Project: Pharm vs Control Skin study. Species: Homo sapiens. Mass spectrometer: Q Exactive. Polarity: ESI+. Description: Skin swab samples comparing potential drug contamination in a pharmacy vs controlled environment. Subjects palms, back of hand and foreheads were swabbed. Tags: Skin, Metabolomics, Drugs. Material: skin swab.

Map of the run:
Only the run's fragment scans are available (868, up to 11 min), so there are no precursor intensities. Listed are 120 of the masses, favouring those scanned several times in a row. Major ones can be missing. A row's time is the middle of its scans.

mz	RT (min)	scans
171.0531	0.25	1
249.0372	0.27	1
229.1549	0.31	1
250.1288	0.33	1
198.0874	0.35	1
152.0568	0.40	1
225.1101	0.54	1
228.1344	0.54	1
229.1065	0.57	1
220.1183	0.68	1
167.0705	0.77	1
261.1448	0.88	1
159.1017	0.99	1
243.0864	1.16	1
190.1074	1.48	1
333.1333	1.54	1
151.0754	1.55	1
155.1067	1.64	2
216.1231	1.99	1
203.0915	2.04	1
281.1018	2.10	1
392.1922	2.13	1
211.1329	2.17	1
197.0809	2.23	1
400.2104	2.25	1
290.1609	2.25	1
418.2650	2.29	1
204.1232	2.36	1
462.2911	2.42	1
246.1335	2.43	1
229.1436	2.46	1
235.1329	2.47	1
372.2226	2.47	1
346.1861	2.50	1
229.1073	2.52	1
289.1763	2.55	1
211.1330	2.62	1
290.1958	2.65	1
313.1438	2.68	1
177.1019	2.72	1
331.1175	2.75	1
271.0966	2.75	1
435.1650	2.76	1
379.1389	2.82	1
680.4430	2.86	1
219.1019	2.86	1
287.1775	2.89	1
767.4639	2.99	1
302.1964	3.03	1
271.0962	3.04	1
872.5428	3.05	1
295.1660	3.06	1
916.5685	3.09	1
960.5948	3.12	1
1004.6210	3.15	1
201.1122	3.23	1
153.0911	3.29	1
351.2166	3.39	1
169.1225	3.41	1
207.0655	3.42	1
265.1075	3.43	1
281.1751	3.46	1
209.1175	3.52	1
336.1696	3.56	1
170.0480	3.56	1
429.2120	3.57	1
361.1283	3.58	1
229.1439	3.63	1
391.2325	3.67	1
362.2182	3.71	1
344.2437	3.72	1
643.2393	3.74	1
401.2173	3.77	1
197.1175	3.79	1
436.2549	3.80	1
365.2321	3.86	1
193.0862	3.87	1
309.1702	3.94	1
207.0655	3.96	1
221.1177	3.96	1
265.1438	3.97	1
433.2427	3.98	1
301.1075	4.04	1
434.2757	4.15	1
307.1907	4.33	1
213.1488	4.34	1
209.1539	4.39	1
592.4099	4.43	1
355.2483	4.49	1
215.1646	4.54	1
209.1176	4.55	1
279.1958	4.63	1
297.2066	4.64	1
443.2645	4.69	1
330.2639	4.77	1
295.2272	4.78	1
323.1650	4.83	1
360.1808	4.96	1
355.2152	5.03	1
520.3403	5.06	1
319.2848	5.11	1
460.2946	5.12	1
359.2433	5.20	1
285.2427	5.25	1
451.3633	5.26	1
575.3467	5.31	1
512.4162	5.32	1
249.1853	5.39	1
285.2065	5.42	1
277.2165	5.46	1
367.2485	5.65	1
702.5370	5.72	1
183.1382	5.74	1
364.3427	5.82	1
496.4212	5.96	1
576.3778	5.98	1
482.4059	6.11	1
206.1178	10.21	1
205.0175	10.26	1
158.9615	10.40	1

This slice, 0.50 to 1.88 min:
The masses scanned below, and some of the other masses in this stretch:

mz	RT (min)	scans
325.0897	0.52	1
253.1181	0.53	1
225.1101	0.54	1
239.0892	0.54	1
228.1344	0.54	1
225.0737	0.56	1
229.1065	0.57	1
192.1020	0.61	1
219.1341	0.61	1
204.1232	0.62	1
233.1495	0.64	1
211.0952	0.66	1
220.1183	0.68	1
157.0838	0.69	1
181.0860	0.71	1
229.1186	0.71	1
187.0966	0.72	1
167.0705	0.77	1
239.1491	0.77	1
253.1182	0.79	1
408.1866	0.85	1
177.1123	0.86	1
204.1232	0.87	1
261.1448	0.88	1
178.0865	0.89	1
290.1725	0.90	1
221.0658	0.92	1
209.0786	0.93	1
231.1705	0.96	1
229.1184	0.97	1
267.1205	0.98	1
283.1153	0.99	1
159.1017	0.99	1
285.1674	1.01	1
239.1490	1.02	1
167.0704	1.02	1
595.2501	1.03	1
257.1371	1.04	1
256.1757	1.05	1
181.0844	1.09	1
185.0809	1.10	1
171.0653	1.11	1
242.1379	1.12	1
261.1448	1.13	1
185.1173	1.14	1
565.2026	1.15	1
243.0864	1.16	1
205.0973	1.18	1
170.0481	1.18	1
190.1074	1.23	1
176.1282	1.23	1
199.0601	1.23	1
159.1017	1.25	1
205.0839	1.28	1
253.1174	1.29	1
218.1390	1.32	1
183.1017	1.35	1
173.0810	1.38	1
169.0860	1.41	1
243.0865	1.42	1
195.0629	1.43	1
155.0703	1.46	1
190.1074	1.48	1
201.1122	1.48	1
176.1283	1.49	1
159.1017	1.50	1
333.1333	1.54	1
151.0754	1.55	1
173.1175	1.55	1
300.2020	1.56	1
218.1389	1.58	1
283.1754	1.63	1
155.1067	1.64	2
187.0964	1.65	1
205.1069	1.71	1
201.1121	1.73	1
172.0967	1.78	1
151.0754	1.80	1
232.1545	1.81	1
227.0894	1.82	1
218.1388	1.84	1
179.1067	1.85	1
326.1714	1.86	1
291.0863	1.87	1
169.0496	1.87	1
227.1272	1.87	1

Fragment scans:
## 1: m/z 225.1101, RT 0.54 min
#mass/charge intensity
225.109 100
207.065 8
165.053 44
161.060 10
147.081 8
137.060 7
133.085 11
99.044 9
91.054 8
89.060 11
Tentative composition C10H18NaO4+. This scan alone may not settle the call. Estimated probability 0.81.
Peak assignments:
- m/z 89.060 C4H9O2+
- m/z 91.054 C7H7+
- m/z 99.044 C5H7O2+
- m/z 133.085 C6H13O3+
- m/z 137.060 C8H9O2+
- m/z 147.081 C10H11O+
- m/z 165.053 C7H10NaO3+
- m/z 225.109 C10H18NaO4+ precursor

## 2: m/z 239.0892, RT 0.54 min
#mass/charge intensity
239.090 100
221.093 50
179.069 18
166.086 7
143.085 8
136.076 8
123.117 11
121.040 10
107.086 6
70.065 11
Losses from the precursor: C2H4O2 to 179.069. Low-mass fragments fit 136.076 C8H10NO+, 107.086 C8H11+, 70.065 C4H8N+. Possible markers: 136.076 (tyrosine immonium), 70.065 (proline immonium).

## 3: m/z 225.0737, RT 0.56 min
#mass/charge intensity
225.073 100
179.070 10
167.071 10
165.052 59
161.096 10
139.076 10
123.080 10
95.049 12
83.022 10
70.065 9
Losses from the precursor: C2H4O2 to 165.052. Low-mass fragments fit 123.080 C8H11O+, 95.049 C6H7O+, 70.065 C4H8N+. Possible markers: 70.065 (proline immonium).

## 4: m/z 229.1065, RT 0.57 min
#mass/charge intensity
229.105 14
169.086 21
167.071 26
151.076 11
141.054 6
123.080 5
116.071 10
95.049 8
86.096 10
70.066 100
Losses from the precursor: C2H4O2 to 169.086. Low-mass fragments fit 169.086 C9H13O3+, 167.071 C9H11O3+, 151.076 C9H11O2+, 95.049 C6H7O+, 86.096 C5H12N+, 70.066 C4H8N+. Possible markers: 70.066 (proline immonium).

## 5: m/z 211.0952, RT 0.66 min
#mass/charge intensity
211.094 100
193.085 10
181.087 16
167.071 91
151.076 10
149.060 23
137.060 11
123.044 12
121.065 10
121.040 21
Losses from the precursor: H2O to 193.085. Low-mass fragments fit 167.071 C9H11O3+, 137.060 C8H9O2+, 123.044 C7H7O2+, 121.065 C8H9O+.

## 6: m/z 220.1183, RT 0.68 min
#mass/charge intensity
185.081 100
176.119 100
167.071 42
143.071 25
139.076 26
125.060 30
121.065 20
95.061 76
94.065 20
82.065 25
Ion formula C9H18NO5+; adduct and structure open. This scan alone may not settle the call. Estimated probability 0.98.
Peak assignments:
- m/z 121.065 C8H9O+
- m/z 125.060 C7H9O2+
- m/z 139.076 C8H11O2+
- m/z 143.071 C7H11O3+
- m/z 167.071 C9H11O3+
- m/z 185.081 C9H13O4+

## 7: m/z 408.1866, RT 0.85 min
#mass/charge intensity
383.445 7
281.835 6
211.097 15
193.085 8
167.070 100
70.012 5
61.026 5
Tentatively COc1cc(CC(O)CO)cc(OC)c1OC1OC(CO)C(O)C(O)C1O or a related isomer (C17H26O10, [M+NH4]+). Estimated probability 0.50.
Peak assignments:
- m/z 167.070 C9H11O3+
- m/z 211.097 C11H15O4+

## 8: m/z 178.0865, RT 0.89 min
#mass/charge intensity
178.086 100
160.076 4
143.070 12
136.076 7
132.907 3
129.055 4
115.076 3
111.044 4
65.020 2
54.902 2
Likely formula C10H11NO2 ([M+H]+, ion C10H12NO2+).

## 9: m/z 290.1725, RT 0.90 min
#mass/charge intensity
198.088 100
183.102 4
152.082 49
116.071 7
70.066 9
Low-mass fragments fit 116.071 C5H10NO2+, 70.066 C4H8N+.

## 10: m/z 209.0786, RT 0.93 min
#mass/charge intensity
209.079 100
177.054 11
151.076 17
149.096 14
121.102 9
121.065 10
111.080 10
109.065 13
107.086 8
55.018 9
Likely formula C9H14O4 ([M+Na]+, ion C9H14NaO4+). Another ion of the same compound would help confirm this. Estimated probability 0.77.
Peak assignments:
- m/z 55.018 C3H3O+
- m/z 107.086 C8H11+
- m/z 109.065 C7H9O+
- m/z 111.080 C7H11O+
- m/z 121.065 C8H9O+
- m/z 151.076 C9H11O2+
- m/z 209.079 C9H14NaO4+ precursor

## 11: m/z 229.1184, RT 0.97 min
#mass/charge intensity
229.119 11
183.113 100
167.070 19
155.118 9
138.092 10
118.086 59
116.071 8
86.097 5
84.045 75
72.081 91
Ion formula C10H17N2O4+; adduct and structure open. Estimated probability 1.00. Class: Carboxylic acids and derivatives.
Peak assignments:
- m/z 72.081 C4H10N+
- m/z 84.045 C4H6NO+
- m/z 86.097 C5H12N+
- m/z 116.071 C5H10NO2+
- m/z 118.086 C5H12NO2+
- m/z 138.092 C8H12NO+
- m/z 155.118 C8H15N2O+
- m/z 167.070 C9H11O3+
- m/z 183.113 C9H15N2O2+
- m/z 229.119 C10H17N2O4+ precursor
Possible structures for C10H16N2O4 [M+H]+ (probability):
- 0.29 Pyroglutamylvaline, CC(C)C(NC(=O)C1CCC(=O)N1)C(=O)O
- 0.07 3-(3,6-dioxo-5-propan-2-ylpiperazin-2-yl)propanoic acid, CC(C)C1NC(=O)C(CCC(=O)O)NC1=O
- 0.64 other

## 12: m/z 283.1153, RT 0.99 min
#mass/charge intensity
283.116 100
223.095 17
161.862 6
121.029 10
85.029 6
Ion formula C12H20NaO6+; adduct and structure open. Estimated probability 0.96.
Peak assignments:
- m/z 85.029 C4H5O2+
- m/z 121.029 C7H5O2+
- m/z 223.095 C10H16NaO4+
- m/z 283.116 C12H20NaO6+ precursor
Possible structures for C12H20O6 [M+Na]+ (probability):
- 0.13 COC(=O)C(C)(O)C1CC(OC(C)C)OCC1=O
- 0.87 other

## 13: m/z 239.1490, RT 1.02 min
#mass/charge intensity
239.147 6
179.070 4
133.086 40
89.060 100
Likely pentaethylene glycol, OCCOCCOCCOCCOCCO (C10H22O6, [M+H]+). Estimated probability 0.89. Class: Organooxygen compounds.
Peak assignments:
- m/z 89.060 C4H9O2+
- m/z 133.086 C6H13O3+
- m/z 239.147 C10H23O6+ precursor
Possible structures for C10H22O6 [M+H]+ (probability):
- 0.89 pentaethylene glycol, OCCOCCOCCOCCOCCO
- 0.11 other

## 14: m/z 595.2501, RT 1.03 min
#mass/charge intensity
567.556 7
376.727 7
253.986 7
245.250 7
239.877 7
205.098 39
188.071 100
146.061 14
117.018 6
Ranked ion formulas (unconfirmed): C28H39N2O12+, score 0.13.

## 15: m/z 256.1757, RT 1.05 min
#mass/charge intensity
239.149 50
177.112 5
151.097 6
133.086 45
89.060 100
Comes out with scan 13, and the two masses fit one molecule, C10H22O6, as [M+H]+ there and [M+NH4]+ here. C10H22O6, seen as [M+NH4]+; assigned to pentaethylene glycol, OCCOCCOCCOCCOCCO. Estimated probability 0.91. Class: Organooxygen compounds.
Peak assignments:
- m/z 89.060 C4H9O2+
- m/z 133.086 C6H13O3+
- m/z 151.097 C6H15O4+
- m/z 177.112 C8H17O4+
- m/z 239.149 C10H23O6+
Possible structures for C10H22O6 [M+NH4]+ (probability):
- 0.91 pentaethylene glycol, OCCOCCOCCOCCOCCO
- 0.09 other

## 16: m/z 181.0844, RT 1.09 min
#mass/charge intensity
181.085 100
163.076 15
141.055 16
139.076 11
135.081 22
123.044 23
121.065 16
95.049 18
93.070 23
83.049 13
Ion formula C10H13O3+; adduct and structure open. Estimated probability 0.91.
Peak assignments:
- m/z 83.049 C5H7O+
- m/z 93.070 C7H9+
- m/z 95.049 C6H7O+
- m/z 121.065 C8H9O+
- m/z 123.044 C7H7O2+
- m/z 135.081 C9H11O+
- m/z 139.076 C8H11O2+
- m/z 141.055 C7H9O3+
- m/z 163.076 C10H11O2+
- m/z 181.085 C10H13O3+ precursor

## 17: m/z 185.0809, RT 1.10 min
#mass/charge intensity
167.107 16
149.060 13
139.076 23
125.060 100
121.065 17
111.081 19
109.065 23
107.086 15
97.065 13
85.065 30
Likely formula C9H12O4 ([M+H]+, ion C9H13O4+). Estimated probability 0.86.
Peak assignments:
- m/z 85.065 C5H9O+
- m/z 97.065 C6H9O+
- m/z 107.086 C8H11+
- m/z 109.065 C7H9O+
- m/z 111.081 C7H11O+
- m/z 121.065 C8H9O+
- m/z 125.060 C7H9O2+
- m/z 139.076 C8H11O2+
- m/z 149.060 C9H9O2+

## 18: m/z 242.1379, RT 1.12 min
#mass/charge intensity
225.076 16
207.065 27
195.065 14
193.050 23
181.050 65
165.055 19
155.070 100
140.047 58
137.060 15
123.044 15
Low-mass fragments fit 155.070 C8H11O3+, 123.044 C7H7O2+.

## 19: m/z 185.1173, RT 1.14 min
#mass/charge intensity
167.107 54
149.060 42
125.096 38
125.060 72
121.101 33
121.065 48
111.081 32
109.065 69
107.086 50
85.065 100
Likely formula C10H16O3 ([M+H]+, ion C10H17O3+). Estimated probability 0.87.
Peak assignments:
- m/z 85.065 C5H9O+
- m/z 107.086 C8H11+
- m/z 109.065 C7H9O+
- m/z 111.081 C7H11O+
- m/z 121.065 C8H9O+
- m/z 121.101 C9H13+
- m/z 125.060 C7H9O2+
- m/z 125.096 C8H13O+
- m/z 167.107 C10H15O2+
Possible structures for C10H16O3 [M+H]+ (probability):
- 0.14 3-isopropenyl-6-oxoheptanoic acid, C=C(C)C(CCC(C)=O)CC(=O)O
- 0.86 other

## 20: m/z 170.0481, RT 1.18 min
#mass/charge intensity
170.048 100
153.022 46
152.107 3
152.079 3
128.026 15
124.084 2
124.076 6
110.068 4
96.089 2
Likely formula C7H8ClN3 ([M+H]+, ion C7H9ClN3+). Estimated probability 0.97.
Peak assignments:
- m/z 128.026 C6H7ClN+
- m/z 153.022 C7H6ClN2+
- m/z 170.048 C7H9ClN3+ precursor
Possible structures for C7H8ClN3 [M+H]+ (probability):
- 0.35 4-chlorophenylguanidine, N=C(N)Nc1ccc(Cl)cc1
- 0.06 2-(2-chlorophenyl)guanidine, NC(N)=Nc1ccccc1Cl
- 0.59 other

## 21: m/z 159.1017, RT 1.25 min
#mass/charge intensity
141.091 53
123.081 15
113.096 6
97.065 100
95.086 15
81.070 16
Likely formula C8H14O3 ([M+H]+, ion C8H15O3+). Estimated probability 0.95.
Peak assignments:
- m/z 81.070 C6H9+
- m/z 95.086 C7H11+
- m/z 97.065 C6H9O+
- m/z 113.096 C7H13O+
- m/z 123.081 C8H11O+
- m/z 141.091 C8H13O2+

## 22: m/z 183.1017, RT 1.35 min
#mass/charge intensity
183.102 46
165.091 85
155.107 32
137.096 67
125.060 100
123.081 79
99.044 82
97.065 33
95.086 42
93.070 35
Ion formula C10H15O3+; adduct and structure open. Estimated probability 1.00.
Peak assignments:
- m/z 93.070 C7H9+
- m/z 95.086 C7H11+
- m/z 97.065 C6H9O+
- m/z 99.044 C5H7O2+
- m/z 123.081 C8H11O+
- m/z 125.060 C7H9O2+
- m/z 137.096 C9H13O+
- m/z 155.107 C9H15O2+
- m/z 165.091 C10H13O2+
- m/z 183.102 C10H15O3+ precursor

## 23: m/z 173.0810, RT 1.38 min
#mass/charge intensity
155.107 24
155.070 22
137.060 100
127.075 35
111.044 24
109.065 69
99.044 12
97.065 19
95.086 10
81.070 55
Ion formula C8H13O4+; adduct and structure open. Estimated probability 1.00.
Peak assignments:
- m/z 81.070 C6H9+
- m/z 95.086 C7H11+
- m/z 97.065 C6H9O+
- m/z 99.044 C5H7O2+
- m/z 109.065 C7H9O+
- m/z 111.044 C6H7O2+
- m/z 127.075 C7H11O2+
- m/z 137.060 C8H9O2+
- m/z 155.070 C8H11O3+

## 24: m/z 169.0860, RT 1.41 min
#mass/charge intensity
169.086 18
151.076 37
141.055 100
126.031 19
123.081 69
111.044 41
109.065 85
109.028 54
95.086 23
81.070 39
Ion formula C9H13O3+; adduct and structure open. Estimated probability 1.00.
Peak assignments:
- m/z 81.070 C6H9+
- m/z 95.086 C7H11+
- m/z 109.028 C6H5O2+
- m/z 109.065 C7H9O+
- m/z 111.044 C6H7O2+
- m/z 123.081 C8H11O+
- m/z 126.031 C6H6O3+•
- m/z 141.055 C7H9O3+
- m/z 151.076 C9H11O2+
- m/z 169.086 C9H13O3+ precursor

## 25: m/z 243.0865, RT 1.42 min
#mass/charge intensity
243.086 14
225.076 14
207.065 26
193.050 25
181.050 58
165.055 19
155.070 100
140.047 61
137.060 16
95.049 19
Likely formula C11H14O6 ([M+H]+, ion C11H15O6+). Estimated probability 0.99. Class: Organooxygen compounds.
Peak assignments:
- m/z 95.049 C6H7O+
- m/z 137.060 C8H9O2+
- m/z 140.047 C7H8O3+•
- m/z 155.070 C8H11O3+
- m/z 165.055 C9H9O3+
- m/z 181.050 C9H9O4+
- m/z 193.050 C10H9O4+
- m/z 207.065 C11H11O4+
- m/z 225.076 C11H13O5+
- m/z 243.086 C11H15O6+ precursor
Possible structures for C11H14O6 [M+H]+ (probability):
- 0.48 2,3-dihydroxy-1-(4-hydroxy-3,5-dimethoxyphenyl)propan-1-one, COc1cc(C(=O)C(O)CO)cc(OC)c1O
- 0.04 methyl 2-hydroxy-2-(4-hydroxy-3,5-dimethoxyphenyl)acetate, COC(=O)C(O)c1cc(OC)c(O)c(OC)c1
- 0.48 other

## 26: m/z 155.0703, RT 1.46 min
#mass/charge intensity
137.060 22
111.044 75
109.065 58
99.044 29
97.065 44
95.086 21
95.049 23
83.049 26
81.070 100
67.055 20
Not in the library, but it fragments like 2-(hydroxymethyl)benzoic acid (O=C(O)c1ccccc1CO) offset by +2.0157 = +H2. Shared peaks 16, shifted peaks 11. Ion C8H11O3+, neutral C8H10O3. Likely change: two more hydrogens (a reduced form). The scaffold is a hypothesis.
Peak assignments:
- m/z 67.055 C5H7+
- m/z 81.070 C6H9+
- m/z 83.049 C5H7O+
- m/z 95.049 C6H7O+
- m/z 97.065 C6H9O+
- m/z 99.044 C5H7O2+
- m/z 109.065 C7H9O+
- m/z 111.044 C6H7O2+
- m/z 137.060 C8H9O2+

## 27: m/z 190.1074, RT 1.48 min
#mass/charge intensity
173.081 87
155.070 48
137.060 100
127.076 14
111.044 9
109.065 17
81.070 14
Ion formula C8H16NO4+; adduct and structure open. Estimated probability 1.00.
Peak assignments:
- m/z 81.070 C6H9+
- m/z 109.065 C7H9O+
- m/z 111.044 C6H7O2+
- m/z 127.076 C7H11O2+
- m/z 137.060 C8H9O2+
- m/z 155.070 C8H11O3+
- m/z 173.081 C8H13O4+

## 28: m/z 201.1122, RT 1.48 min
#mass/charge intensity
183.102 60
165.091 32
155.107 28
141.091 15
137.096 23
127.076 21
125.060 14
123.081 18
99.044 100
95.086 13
Likely formula C10H16O4 ([M+H]+, ion C10H17O4+). Estimated probability 0.92.
Peak assignments:
- m/z 95.086 C7H11+
- m/z 99.044 C5H7O2+
- m/z 123.081 C8H11O+
- m/z 125.060 C7H9O2+
- m/z 127.076 C7H11O2+
- m/z 137.096 C9H13O+
- m/z 141.091 C8H13O2+
- m/z 155.107 C9H15O2+
- m/z 165.091 C10H13O2+
- m/z 183.102 C10H15O3+
Possible structures for C10H16O4 [M+H]+ (probability):
- 0.31 6,9-dioxo-decanoic acid, CC(=O)CCC(=O)CCCCC(=O)O
- 0.69 other

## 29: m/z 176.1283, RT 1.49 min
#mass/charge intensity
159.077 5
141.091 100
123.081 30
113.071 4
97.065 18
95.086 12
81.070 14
Likely formula C8H14O3 ([M+NH4]+, ion C8H18NO3+). Estimated probability 0.93.
Peak assignments:
- m/z 81.070 C6H9+
- m/z 95.086 C7H11+
- m/z 97.065 C6H9O+
- m/z 123.081 C8H11O+
- m/z 141.091 C8H13O2+

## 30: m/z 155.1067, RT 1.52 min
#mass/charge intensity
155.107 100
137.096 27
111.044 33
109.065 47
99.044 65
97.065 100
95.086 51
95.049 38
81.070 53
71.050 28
Ion formula C9H15O2+; adduct and structure open. May be an in-source fragment. Estimated probability 1.00.
Peak assignments:
- m/z 71.050 C4H7O+
- m/z 81.070 C6H9+
- m/z 95.049 C6H7O+
- m/z 95.086 C7H11+
- m/z 97.065 C6H9O+
- m/z 99.044 C5H7O2+
- m/z 109.065 C7H9O+
- m/z 111.044 C6H7O2+
- m/z 137.096 C9H13O+
- m/z 155.107 C9H15O2+ precursor

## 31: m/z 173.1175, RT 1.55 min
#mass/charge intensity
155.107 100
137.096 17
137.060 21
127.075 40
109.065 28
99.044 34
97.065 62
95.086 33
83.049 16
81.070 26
Likely formula C9H16O3 ([M+H]+, ion C9H17O3+). Estimated probability 0.95.
Peak assignments:
- m/z 81.070 C6H9+
- m/z 83.049 C5H7O+
- m/z 95.086 C7H11+
- m/z 97.065 C6H9O+
- m/z 99.044 C5H7O2+
- m/z 109.065 C7H9O+
- m/z 127.075 C7H11O2+
- m/z 137.096 C9H13O+
- m/z 155.107 C9H15O2+

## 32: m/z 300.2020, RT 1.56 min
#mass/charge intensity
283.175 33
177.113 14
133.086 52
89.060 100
C12H26O7, seen as [M+NH4]+; assigned to Hexaethylene glycol, OCCOCCOCCOCCOCCOCCO. Estimated probability 0.93.
Peak assignments:
- m/z 89.060 C4H9O2+
- m/z 133.086 C6H13O3+
- m/z 283.175 C12H27O7+
Possible structures for C12H26O7 [M+NH4]+ (probability):
- 0.93 Hexaethylene glycol, OCCOCCOCCOCCOCCOCCO
- 0.07 other

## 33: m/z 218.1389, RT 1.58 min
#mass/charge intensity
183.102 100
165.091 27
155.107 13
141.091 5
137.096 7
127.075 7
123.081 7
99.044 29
Ion formula C10H20NO4+; adduct and structure open. Estimated probability 1.00.
Peak assignments:
- m/z 99.044 C5H7O2+
- m/z 123.081 C8H11O+
- m/z 127.075 C7H11O2+
- m/z 137.096 C9H13O+
- m/z 141.091 C8H13O2+
- m/z 155.107 C9H15O2+
- m/z 165.091 C10H13O2+
- m/z 183.102 C10H15O3+

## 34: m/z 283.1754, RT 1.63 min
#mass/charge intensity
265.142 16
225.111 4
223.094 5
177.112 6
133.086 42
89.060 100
Comes out with scan 32, and the two masses fit one molecule, C12H26O7, as [M+NH4]+ there and [M+H]+ here. Likely Hexaethylene glycol, OCCOCCOCCOCCOCCOCCO (C12H26O7, [M+H]+). Estimated probability 0.81. Class: Organooxygen compounds.
Peak assignments:
- m/z 89.060 C4H9O2+
- m/z 133.086 C6H13O3+
- m/z 177.112 C8H17O4+
Possible structures for C12H26O7 [M+H]+ (probability):
- 0.81 Hexaethylene glycol, OCCOCCOCCOCCOCCOCCO
- 0.19 other

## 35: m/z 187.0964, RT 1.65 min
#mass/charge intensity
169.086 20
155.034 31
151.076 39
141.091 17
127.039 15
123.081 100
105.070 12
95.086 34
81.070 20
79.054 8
Ion formula C9H15O4+; adduct and structure open. Estimated probability 1.00.
Peak assignments:
- m/z 79.054 C6H7+
- m/z 81.070 C6H9+
- m/z 95.086 C7H11+
- m/z 105.070 C8H9+
- m/z 123.081 C8H11O+
- m/z 127.039 C6H7O3+
- m/z 141.091 C8H13O2+
- m/z 151.076 C9H11O2+
- m/z 169.086 C9H13O3+

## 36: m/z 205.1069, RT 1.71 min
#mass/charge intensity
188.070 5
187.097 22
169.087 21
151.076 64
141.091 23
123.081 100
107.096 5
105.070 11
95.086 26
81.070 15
Likely formula C9H16O5 ([M+H]+, ion C9H17O5+). Estimated probability 0.99.
Peak assignments:
- m/z 81.070 C6H9+
- m/z 95.086 C7H11+
- m/z 105.070 C8H9+
- m/z 123.081 C8H11O+
- m/z 141.091 C8H13O2+
- m/z 151.076 C9H11O2+
- m/z 169.087 C9H13O3+
- m/z 187.097 C9H15O4+
Possible structures for C9H16O5 [M+H]+ (probability):
- 0.15 4-hydroxynonanedioic acid, O=C(O)CCCCC(O)CCC(=O)O
- 0.08 3-hydroxynonanedioic acid, O=C(O)CCCCCC(O)CC(=O)O (in silico)
- 0.07 2-hydroxynonanedioic acid, O=C(O)CCCCCCC(O)C(=O)O
- 0.70 other

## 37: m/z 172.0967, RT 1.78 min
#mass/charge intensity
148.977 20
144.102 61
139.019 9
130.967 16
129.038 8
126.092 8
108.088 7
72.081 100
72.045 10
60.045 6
Ion formula C8H14NO3+; adduct and structure open. Estimated probability 1.00.
Peak assignments:
- m/z 60.045 C2H6NO+
- m/z 72.045 C3H6NO+
- m/z 72.081 C4H10N+
- m/z 126.092 C7H12NO+
- m/z 144.102 C7H14NO2+

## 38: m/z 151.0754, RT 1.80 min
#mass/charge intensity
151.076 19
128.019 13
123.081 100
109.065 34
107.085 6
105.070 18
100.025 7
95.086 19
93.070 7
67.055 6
Ion formula C9H11O2+; adduct and structure open. Estimated probability 1.00.
Peak assignments:
- m/z 67.055 C5H7+
- m/z 93.070 C7H9+
- m/z 95.086 C7H11+
- m/z 105.070 C8H9+
- m/z 107.085 C8H11+
- m/z 109.065 C7H9O+
- m/z 123.081 C8H11O+
- m/z 151.076 C9H11O2+ precursor
Possible structures for C9H12O3 [M+H-H2O]+ (probability):
- 0.12 4-(cyclopenten-1-yl)-4-oxobutanoic acid, O=C(O)CCC(=O)C1=CCCC1
- 0.08 3-(4-oxocyclohex-2-en-1-yl)propanoic acid, O=C(O)CCC1C=CC(=O)CC1
- 0.80 other

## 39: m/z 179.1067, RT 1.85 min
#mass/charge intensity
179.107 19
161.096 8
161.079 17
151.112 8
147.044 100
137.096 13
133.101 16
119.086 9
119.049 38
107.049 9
Ion formula C11H15O2+; adduct and structure open.

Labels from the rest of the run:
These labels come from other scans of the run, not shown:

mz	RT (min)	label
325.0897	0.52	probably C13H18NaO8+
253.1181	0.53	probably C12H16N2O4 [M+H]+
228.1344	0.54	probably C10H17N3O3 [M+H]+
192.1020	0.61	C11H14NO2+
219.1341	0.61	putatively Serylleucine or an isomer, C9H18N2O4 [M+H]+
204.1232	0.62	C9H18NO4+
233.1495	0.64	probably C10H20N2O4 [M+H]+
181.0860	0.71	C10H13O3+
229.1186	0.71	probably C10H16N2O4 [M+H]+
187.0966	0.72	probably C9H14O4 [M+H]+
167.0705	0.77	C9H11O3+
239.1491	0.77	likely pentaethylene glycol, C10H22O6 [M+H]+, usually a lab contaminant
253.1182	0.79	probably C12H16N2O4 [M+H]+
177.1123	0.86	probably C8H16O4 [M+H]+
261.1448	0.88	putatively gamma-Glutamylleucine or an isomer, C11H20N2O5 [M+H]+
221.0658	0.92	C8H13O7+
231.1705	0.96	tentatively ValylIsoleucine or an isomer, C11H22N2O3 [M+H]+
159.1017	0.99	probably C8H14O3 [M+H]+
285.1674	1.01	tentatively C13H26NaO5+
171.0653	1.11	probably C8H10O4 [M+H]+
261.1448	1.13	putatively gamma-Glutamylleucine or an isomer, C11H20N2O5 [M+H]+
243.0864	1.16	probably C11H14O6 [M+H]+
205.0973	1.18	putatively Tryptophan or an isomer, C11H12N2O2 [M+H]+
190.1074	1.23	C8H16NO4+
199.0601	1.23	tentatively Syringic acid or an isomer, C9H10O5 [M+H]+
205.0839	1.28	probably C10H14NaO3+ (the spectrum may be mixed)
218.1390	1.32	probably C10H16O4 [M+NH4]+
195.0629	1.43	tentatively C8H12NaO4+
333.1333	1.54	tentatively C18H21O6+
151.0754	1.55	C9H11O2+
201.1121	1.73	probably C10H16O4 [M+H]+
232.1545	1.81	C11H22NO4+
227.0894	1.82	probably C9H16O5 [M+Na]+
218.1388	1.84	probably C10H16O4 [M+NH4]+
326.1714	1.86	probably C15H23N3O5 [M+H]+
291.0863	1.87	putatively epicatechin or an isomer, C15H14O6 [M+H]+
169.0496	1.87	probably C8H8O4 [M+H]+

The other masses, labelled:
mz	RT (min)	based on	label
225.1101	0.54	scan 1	tentatively C10H18NaO4+
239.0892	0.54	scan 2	not assigned
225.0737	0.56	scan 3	not assigned
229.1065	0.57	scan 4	not assigned
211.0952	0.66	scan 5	not assigned
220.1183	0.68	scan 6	probably C9H18NO5+
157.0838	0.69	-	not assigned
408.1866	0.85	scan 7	tentatively COc1cc(CC(O)CO)cc(OC)c1OC1OC(CO)C(O)C(O)C1O or an isomer, C17H26O10 [M+NH4]+
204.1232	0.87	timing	probably [M+NH4]+ of the molecule that gives 209.0786 (C9H14O4)
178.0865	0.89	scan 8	probably C10H11NO2 [M+H]+
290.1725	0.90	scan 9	not assigned
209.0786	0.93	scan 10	probably C9H14O4 [M+Na]+
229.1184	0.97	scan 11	C10H17N2O4+
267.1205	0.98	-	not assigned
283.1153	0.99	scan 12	C12H20NaO6+
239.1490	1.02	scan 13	likely pentaethylene glycol, C10H22O6 [M+H]+, usually a lab contaminant
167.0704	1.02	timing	probably [M+H-H2O]+ of the molecule that gives 185.0809 (C9H12O4)
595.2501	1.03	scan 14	not assigned
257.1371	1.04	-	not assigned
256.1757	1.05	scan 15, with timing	probably [M+NH4]+ of the molecule that gives 239.1490 (likely pentaethylene glycol), usually a lab contaminant
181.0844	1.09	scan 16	C10H13O3+
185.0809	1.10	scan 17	probably C9H12O4 [M+H]+
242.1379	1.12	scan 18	not assigned
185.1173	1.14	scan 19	probably C10H16O3 [M+H]+
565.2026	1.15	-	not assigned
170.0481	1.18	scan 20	probably C7H8ClN3 [M+H]+
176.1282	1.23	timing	probably [M+NH4]+ of the molecule that gives 159.1017 (C8H14O3)
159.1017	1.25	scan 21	probably C8H14O3 [M+H]+
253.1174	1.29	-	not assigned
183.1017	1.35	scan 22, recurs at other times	C10H15O3+ (perhaps background, or a peak's tail)
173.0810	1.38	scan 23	C8H13O4+
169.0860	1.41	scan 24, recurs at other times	C9H13O3+ (perhaps background, or a peak's tail)
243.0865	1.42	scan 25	probably C11H14O6 [M+H]+
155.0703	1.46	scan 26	C8H11O3+
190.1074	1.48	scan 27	C8H16NO4+
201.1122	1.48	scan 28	probably C10H16O4 [M+H]+
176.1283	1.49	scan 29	probably C8H14O3 [M+NH4]+
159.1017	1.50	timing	probably [M+H]+ of the molecule that gives 176.1283 (C8H14O3)
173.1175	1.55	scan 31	probably C9H16O3 [M+H]+
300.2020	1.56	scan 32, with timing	probably [M+NH4]+ of the molecule that gives 283.1754 (likely Hexaethylene glycol), usually a lab contaminant
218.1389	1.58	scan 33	C10H20NO4+
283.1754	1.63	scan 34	likely Hexaethylene glycol, C12H26O7 [M+H]+, usually a lab contaminant
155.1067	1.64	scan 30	C9H15O2+
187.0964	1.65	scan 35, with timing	probably [M+H-H2O]+ of the molecule that gives 205.1069 (C9H16O5)
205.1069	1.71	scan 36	probably C9H16O5 [M+H]+
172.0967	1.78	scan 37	C8H14NO3+
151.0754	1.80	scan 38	C9H11O2+
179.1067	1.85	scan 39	probably C11H15O2+
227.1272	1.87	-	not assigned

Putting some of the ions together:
- At 0.93 min, 2 masses probably come from one molecule, C9H14O4: 209.0786 [M+Na]+ and 204.1232 [M+NH4]+.
- At 1.02 min, 2 masses probably come from one molecule, likely pentaethylene glycol (C10H22O6), usually a lab contaminant: 239.1490 [M+H]+ and 256.1757 [M+NH4]+.
- At 1.10 min, 2 masses probably come from one molecule, C9H12O4: 185.0809 [M+H]+ and 167.0704 [M+H-H2O]+.
- At 1.25 min, 2 masses probably come from one molecule, C8H14O3: 159.1017 [M+H]+ and 176.1282 [M+NH4]+.
- At 1.49 min, 2 masses probably come from one molecule, C8H14O3: 176.1283 [M+NH4]+ and 159.1017 [M+H]+.
- At 1.63 min, 2 masses probably come from one molecule, likely Hexaethylene glycol (C12H26O7), usually a lab contaminant: 283.1754 [M+H]+ and 300.2020 [M+NH4]+.
- At 1.71 min, 2 masses probably come from one molecule, C9H16O5: 205.1069 [M+H]+ and 187.0964 [M+H-H2O]+.